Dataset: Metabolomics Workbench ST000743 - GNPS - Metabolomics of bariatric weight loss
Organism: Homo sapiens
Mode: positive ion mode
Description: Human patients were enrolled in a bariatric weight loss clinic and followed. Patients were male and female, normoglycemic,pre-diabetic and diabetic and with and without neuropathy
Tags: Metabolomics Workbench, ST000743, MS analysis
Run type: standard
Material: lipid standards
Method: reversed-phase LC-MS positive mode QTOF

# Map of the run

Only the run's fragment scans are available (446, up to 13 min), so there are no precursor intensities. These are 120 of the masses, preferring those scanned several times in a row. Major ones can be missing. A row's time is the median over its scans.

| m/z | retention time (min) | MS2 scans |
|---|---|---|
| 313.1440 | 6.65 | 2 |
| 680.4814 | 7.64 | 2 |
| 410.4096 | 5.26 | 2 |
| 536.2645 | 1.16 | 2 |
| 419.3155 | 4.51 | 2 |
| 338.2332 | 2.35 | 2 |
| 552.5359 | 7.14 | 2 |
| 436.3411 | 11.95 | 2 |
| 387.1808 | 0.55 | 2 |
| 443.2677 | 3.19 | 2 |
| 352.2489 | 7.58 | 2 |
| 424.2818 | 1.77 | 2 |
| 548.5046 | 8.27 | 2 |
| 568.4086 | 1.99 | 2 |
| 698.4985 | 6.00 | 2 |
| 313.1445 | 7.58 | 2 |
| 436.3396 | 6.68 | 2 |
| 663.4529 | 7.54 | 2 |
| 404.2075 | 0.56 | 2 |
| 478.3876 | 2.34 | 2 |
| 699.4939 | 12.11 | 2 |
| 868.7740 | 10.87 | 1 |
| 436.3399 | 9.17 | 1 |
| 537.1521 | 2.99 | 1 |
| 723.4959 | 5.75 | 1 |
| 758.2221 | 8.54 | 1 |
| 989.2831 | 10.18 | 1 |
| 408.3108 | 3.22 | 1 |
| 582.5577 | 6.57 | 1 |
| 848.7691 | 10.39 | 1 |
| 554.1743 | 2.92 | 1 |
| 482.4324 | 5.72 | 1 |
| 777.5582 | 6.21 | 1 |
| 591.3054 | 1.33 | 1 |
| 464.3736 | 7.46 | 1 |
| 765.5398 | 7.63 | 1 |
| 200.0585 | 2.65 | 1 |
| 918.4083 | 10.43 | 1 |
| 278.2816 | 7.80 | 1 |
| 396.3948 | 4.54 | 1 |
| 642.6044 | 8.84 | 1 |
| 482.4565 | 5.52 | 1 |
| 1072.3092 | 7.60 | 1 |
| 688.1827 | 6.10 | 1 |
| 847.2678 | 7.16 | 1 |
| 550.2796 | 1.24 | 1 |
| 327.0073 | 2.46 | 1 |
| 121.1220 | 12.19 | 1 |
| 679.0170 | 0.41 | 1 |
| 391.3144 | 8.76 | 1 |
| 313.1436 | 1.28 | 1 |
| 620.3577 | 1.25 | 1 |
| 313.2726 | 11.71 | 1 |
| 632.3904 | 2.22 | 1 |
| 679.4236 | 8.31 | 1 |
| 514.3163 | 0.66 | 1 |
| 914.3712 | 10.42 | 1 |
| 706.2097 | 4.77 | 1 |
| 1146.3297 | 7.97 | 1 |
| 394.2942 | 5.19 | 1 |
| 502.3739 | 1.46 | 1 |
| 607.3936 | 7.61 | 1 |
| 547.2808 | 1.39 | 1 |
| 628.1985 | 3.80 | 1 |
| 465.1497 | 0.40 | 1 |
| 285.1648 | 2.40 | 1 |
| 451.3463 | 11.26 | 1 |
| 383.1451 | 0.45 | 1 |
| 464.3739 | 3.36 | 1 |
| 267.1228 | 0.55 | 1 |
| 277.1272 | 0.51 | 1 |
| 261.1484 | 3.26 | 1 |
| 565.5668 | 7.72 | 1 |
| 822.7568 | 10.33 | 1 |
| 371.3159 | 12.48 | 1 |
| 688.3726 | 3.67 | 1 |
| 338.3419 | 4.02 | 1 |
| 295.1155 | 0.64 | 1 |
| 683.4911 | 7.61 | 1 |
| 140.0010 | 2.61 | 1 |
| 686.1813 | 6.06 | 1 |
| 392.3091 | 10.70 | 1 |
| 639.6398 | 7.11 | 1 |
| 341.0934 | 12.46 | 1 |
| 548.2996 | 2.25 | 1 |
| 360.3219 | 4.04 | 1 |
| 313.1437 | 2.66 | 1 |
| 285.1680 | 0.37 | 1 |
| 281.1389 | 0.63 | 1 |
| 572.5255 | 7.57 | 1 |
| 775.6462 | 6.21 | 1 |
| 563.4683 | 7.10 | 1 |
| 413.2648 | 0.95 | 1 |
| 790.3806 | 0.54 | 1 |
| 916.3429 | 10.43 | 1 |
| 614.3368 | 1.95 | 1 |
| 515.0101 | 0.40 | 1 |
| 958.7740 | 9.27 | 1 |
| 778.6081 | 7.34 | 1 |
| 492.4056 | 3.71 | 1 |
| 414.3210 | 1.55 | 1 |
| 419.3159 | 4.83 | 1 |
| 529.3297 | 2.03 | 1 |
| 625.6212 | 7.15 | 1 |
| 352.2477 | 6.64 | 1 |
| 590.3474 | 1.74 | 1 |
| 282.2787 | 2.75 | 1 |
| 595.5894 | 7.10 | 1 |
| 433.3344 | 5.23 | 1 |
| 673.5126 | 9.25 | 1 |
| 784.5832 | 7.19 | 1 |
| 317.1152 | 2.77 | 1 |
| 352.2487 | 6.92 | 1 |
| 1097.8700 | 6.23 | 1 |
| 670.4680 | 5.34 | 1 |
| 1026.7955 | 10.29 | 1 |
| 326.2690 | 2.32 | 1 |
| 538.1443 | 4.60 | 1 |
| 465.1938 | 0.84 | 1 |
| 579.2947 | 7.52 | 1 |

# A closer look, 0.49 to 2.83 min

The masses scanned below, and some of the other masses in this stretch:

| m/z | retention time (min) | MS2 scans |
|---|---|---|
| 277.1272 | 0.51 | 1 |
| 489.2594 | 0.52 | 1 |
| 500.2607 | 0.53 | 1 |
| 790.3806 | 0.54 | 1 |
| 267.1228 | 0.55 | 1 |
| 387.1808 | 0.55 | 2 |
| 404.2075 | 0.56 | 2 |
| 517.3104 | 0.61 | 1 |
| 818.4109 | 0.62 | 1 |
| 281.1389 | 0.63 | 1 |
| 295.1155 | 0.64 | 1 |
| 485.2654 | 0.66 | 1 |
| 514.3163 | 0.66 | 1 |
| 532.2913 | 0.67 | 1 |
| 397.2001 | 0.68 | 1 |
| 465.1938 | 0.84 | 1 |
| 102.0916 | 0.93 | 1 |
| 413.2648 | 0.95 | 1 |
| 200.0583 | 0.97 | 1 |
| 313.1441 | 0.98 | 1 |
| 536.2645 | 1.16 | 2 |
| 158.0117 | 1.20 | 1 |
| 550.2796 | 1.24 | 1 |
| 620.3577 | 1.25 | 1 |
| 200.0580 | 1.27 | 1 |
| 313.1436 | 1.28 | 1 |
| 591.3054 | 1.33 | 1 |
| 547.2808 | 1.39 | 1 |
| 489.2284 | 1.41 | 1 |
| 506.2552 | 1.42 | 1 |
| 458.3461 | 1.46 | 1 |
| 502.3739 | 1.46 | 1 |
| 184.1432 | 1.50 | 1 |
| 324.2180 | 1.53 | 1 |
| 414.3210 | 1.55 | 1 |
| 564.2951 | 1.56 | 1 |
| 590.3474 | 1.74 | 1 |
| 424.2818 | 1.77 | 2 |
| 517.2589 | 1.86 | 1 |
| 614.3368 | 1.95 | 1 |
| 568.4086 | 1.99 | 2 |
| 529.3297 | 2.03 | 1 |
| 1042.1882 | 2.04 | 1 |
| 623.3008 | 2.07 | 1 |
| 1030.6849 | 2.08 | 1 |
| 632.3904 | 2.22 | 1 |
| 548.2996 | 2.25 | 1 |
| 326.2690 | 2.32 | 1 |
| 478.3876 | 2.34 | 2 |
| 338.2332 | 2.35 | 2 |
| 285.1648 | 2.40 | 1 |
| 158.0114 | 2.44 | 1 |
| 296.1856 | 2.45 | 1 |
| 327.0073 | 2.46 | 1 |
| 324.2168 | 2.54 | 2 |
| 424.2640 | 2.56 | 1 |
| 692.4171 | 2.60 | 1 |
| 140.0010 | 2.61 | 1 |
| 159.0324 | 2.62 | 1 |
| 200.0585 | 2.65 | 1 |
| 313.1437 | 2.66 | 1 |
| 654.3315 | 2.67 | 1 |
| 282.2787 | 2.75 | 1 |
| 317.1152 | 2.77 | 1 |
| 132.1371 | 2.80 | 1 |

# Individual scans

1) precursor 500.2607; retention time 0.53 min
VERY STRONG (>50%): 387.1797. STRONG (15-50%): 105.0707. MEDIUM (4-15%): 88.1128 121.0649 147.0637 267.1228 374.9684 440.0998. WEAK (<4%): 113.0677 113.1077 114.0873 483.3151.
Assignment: By mass alone: 105.0707 C8H9+, 88.1128 C5H14N+.

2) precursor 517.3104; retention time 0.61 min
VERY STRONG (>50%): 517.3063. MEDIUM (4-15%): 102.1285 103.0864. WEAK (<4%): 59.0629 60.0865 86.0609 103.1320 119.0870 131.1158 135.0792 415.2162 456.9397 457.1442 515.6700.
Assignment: By mass alone: 103.0864 C4H11N2O+, 102.1285 C6H16N+.

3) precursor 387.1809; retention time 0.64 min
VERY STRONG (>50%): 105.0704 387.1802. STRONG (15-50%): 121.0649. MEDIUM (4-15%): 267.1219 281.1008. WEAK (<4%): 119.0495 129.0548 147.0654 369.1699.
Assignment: Likely formula C22H26O6 ([M+H]+, ion C22H27O6+). Estimated probability 0.90.
Ranked candidates for C22H26O6 [M+H]+:
Cc1ccc(C2OC3COC(c4ccc(C)cc4)OC3C(C(O)CO)O2)cc1, p=51%
Cc1ccc(C2OCC(C3OC(c4ccc(C)cc4)OC3C(O)CO)O2)cc1, p=5%
Cc1ccc(C2OCC(C(O)C(O)C3COC(c4ccc(C)cc4)O3)O2)cc1, p=4%
something else, p=40%
Peaks:
105.0704 C8H9+
119.0495 C8H7O+
121.0649 C8H9O+
147.0654 C6H11O4+
267.1219 C14H19O5+
281.1008 C14H17O6+
387.1802 C22H27O6+ (precursor)

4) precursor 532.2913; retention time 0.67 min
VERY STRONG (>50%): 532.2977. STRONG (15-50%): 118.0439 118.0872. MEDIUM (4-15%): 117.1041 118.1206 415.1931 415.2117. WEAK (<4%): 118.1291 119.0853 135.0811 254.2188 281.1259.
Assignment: By mass alone: 135.0811 C9H11O+, 119.0853 C9H11+, 118.0872 C5H12NO2+.

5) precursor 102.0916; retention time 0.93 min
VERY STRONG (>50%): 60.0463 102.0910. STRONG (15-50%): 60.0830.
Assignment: Tentative composition C5H12NO+.

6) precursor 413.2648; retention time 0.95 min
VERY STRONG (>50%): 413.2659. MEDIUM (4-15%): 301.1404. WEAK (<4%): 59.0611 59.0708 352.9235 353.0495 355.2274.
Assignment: Tentative composition C24H38NaO4+. Estimated probability 0.62. Class: Benzene and substituted derivatives.
Peaks:
301.1404 C16H22NaO4+
413.2659 C24H38NaO4+ (precursor)

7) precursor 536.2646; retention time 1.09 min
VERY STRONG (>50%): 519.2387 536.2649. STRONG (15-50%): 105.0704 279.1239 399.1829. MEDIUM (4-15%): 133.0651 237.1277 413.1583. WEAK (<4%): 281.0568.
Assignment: Neutral losses: NH3 to 519.2387. Tentative formulas, best first: C31H38NO7+, score 0.59. If C31H38NO7+: fragment formulas: 519.2387 C31H35O7+, 413.1583 C23H25O7+, 279.1239 C15H19O5+, 237.1277 C17H17O+, 133.0651 C9H9O+, 105.0704 C8H9+.

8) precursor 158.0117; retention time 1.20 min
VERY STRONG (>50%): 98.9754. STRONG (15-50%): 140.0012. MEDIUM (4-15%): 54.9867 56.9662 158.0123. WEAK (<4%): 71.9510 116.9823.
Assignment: Likely inorganic or metal-containing ion. Estimated probability 0.80.

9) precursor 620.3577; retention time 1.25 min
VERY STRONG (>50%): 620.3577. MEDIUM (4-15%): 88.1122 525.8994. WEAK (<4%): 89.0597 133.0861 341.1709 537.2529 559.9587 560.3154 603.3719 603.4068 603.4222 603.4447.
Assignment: By mass alone: 89.0597 C4H9O2+, 88.1122 C5H14N+.

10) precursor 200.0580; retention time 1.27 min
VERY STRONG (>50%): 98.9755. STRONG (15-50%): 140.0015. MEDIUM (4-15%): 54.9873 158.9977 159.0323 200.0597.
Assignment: Probably not a sample metabolite as such: calcium adduct ion, CaC7H14NO3+. Estimated probability 0.58.

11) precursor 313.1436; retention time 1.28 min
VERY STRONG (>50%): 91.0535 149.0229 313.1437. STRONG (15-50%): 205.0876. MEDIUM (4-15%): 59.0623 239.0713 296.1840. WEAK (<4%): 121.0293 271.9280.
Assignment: Likely Benzyl butyl phthalate, CCCCOC(=O)c1ccccc1C(=O)OCc1ccccc1 or a close isomer (C19H20O4, [M+H]+). Estimated probability 0.81. Class: Benzene and substituted derivatives.
Ranked candidates for C19H20O4 [M+H]+:
Benzyl butyl phthalate, CCCCOC(=O)c1ccccc1C(=O)OCc1ccccc1, p=45%
something else, p=55%
Peaks:
91.0535 C7H7+
149.0229 C8H5O3+
239.0713 C15H11O3+
313.1437 C19H21O4+ (precursor)

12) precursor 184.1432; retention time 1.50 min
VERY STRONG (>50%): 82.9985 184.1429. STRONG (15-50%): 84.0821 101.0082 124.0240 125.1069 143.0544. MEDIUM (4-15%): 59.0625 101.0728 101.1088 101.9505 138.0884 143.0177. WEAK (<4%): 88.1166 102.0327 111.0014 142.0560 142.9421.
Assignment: Tentative composition C9H18N3O+. This spectrum alone may not be enough to confirm it.

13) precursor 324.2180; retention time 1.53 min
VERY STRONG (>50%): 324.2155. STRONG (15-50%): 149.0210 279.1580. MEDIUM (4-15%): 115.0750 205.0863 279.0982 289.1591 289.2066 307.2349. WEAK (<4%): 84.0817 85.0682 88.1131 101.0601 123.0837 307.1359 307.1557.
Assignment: Tentative composition C18H30NO4+. This spectrum alone may not be enough to confirm it.

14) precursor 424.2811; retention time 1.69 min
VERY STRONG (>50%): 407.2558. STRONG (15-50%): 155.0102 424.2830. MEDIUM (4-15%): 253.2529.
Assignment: Neutral losses: NH3 to 407.2558. Tentative formulas, best first: C20H43NO6P+, score 0.75. If C20H43NO6P+: peaks explained: 407.2558 C20H40O6P+, 253.2529 C17H33O+, 155.0102 C3H8O5P+.

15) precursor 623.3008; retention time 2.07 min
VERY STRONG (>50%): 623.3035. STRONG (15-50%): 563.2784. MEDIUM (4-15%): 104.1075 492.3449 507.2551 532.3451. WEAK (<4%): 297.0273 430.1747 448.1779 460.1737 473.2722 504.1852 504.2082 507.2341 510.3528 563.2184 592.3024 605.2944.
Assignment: Neutral losses: C2H4O2 to 563.2784. By mass alone: 104.1075 C5H14NO+. Often a marker: 104.1075 (choline); isomers are possible.

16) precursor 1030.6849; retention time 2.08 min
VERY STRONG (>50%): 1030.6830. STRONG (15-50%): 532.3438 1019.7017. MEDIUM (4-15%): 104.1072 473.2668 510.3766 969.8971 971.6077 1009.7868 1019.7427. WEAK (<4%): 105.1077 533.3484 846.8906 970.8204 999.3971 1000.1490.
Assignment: Neutral losses: C3H9N to 971.6077. By mass alone: 104.1072 C5H14NO+. Often a marker: 104.1072 (choline); isomers are possible.

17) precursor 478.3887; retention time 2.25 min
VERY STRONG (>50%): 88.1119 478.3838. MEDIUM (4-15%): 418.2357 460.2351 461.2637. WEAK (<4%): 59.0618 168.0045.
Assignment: By mass alone: 88.1119 C5H14N+. Tentative formulas, best first: C29H52NO4+, score 0.12.

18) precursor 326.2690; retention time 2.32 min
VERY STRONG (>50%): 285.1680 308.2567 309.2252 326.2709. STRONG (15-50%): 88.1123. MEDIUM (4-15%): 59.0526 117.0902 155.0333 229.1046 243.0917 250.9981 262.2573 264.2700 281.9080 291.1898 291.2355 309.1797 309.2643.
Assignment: Neutral losses: H2O to 308.2567. By mass alone: 88.1123 C5H14N+.

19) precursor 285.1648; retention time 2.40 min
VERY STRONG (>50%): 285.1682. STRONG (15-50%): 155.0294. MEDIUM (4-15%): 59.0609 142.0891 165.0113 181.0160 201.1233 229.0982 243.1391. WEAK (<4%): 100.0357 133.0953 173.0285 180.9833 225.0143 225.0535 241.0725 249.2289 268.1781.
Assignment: By mass alone: 59.0609 C2H7N2+.

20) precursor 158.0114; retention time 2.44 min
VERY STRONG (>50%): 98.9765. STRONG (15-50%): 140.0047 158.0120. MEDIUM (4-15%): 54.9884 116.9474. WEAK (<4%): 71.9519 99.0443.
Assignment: Likely inorganic or metal-containing ion. Estimated probability 0.80.

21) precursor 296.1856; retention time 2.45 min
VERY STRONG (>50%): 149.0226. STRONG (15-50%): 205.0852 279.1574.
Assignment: Likely Dibutyl phthalate, CCCCOC(=O)c1ccccc1C(=O)OCCCC or a close isomer (C16H22O4, [M+NH4]+). This scan alone may not settle the call. Estimated probability 0.72.
Peaks:
149.0226 C8H5O3+
279.1574 C16H23O4+

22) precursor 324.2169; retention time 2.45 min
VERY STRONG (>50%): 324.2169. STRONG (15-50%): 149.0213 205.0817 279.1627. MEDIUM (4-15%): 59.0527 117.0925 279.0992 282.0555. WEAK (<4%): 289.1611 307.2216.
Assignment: Tentative composition C18H30NO4+. This scan alone may not settle the call.

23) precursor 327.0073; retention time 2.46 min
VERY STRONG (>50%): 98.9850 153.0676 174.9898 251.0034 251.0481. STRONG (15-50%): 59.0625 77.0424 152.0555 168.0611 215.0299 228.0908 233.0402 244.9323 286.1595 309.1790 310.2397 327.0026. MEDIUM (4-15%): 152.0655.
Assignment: Tentative composition C9H19Cl3O4P+.

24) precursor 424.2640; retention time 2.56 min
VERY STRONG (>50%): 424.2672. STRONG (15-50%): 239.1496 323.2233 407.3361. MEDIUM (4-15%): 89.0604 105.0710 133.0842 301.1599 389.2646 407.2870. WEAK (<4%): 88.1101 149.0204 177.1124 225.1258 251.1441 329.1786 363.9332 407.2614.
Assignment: By mass alone: 105.0710 C8H9+, 89.0604 C4H9O2+. Often a marker: 89.0604 (polyethylene glycol unit); isomers are possible.

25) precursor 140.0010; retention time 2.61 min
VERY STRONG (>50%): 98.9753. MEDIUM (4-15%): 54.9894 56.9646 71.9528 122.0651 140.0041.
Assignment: Likely inorganic or metal-containing ion. Estimated probability 0.80.

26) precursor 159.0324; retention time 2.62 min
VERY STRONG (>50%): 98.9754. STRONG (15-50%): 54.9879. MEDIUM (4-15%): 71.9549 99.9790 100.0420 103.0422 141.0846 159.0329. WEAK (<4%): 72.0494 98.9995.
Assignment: Likely inorganic or metal-containing ion. Estimated probability 0.80.

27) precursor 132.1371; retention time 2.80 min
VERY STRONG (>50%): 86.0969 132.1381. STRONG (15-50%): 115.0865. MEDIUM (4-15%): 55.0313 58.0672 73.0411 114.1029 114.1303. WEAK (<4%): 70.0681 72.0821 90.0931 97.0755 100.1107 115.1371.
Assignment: Likely formula C7H17NO ([M+H]+, ion C7H18NO+). Estimated probability 0.84.
Peaks:
86.0969 C5H12N+
100.1107 C6H14N+
132.1381 C7H18NO+ (precursor)

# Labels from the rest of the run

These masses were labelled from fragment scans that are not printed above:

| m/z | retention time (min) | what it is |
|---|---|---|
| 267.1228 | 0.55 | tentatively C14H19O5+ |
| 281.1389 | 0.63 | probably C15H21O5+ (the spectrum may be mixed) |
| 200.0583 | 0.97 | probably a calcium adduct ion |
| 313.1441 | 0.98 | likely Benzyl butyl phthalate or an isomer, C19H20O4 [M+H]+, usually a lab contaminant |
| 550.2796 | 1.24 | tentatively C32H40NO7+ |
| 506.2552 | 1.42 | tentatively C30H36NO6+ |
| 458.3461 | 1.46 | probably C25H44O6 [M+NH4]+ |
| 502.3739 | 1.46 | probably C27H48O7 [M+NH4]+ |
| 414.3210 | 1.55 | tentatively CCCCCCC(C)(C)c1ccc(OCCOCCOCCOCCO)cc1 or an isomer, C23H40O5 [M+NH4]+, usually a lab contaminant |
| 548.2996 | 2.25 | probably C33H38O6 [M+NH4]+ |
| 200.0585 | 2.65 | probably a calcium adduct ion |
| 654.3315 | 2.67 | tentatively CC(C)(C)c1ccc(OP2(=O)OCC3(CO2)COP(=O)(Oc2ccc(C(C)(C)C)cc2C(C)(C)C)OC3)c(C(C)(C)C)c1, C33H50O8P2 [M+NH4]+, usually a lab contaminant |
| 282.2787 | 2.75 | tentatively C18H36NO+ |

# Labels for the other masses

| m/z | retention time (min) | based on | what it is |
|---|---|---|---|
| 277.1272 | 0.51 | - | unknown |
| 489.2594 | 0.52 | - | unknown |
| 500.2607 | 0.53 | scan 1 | unknown |
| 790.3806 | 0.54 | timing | probably [2M+NH4]+ of the molecule that gives 387.1808 (C22H26O6) |
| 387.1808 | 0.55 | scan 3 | probably C22H26O6 [M+H]+ |
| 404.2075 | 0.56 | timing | probably [M+NH4]+ of the molecule that gives 387.1808 (C22H26O6) |
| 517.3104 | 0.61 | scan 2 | unknown |
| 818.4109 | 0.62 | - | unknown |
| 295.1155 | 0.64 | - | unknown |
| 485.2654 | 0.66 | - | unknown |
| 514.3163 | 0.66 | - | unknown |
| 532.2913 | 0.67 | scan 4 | unknown |
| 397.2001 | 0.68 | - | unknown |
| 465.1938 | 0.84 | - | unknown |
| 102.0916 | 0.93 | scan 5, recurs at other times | tentatively C5H12NO+ (perhaps background, or a peak's tail) |
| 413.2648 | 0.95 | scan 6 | tentatively C24H38NaO4+ |
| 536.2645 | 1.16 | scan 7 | unknown |
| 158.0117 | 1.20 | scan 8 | probably an inorganic or metal-containing ion |
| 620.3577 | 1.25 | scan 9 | unknown |
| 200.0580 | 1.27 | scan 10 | probably a calcium adduct ion |
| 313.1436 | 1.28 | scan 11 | likely Benzyl butyl phthalate or an isomer, C19H20O4 [M+H]+, usually a lab contaminant |
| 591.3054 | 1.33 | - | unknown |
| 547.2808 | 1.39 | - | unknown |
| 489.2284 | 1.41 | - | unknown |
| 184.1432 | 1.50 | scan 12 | tentatively C9H18N3O+ |
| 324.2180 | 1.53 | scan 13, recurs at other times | tentatively C18H30NO4+ (perhaps background, or a peak's tail) |
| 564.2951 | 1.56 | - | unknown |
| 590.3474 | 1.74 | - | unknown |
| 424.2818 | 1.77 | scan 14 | unknown |
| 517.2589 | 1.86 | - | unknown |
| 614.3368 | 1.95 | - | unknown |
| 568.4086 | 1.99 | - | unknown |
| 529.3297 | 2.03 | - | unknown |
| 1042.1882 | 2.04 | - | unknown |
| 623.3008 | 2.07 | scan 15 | unknown |
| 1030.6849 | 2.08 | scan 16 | unknown |
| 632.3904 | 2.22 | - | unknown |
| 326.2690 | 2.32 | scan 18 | unknown |
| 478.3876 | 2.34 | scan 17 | unknown |
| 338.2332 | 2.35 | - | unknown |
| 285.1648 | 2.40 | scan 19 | unknown |
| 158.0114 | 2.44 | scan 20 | probably an inorganic or metal-containing ion |
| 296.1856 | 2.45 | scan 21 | likely Dibutyl phthalate or an isomer, C16H22O4 [M+NH4]+, usually a lab contaminant |
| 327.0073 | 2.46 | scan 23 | tentatively C9H19Cl3O4P+ |
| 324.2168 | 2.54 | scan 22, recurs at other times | tentatively C18H30NO4+ (perhaps background, or a peak's tail) |
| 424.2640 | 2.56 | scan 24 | unknown |
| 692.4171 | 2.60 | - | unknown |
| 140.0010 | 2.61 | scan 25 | probably an inorganic or metal-containing ion |
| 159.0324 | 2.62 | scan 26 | probably an inorganic or metal-containing ion |
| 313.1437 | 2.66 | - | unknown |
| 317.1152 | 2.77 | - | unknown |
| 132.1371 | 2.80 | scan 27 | probably C7H17NO [M+H]+ |

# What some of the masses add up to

- At 0.55 min, 3 masses probably come from one molecule, C22H26O6: 387.1808 [M+H]+, 404.2075 [M+NH4]+ and 790.3806 [2M+NH4]+.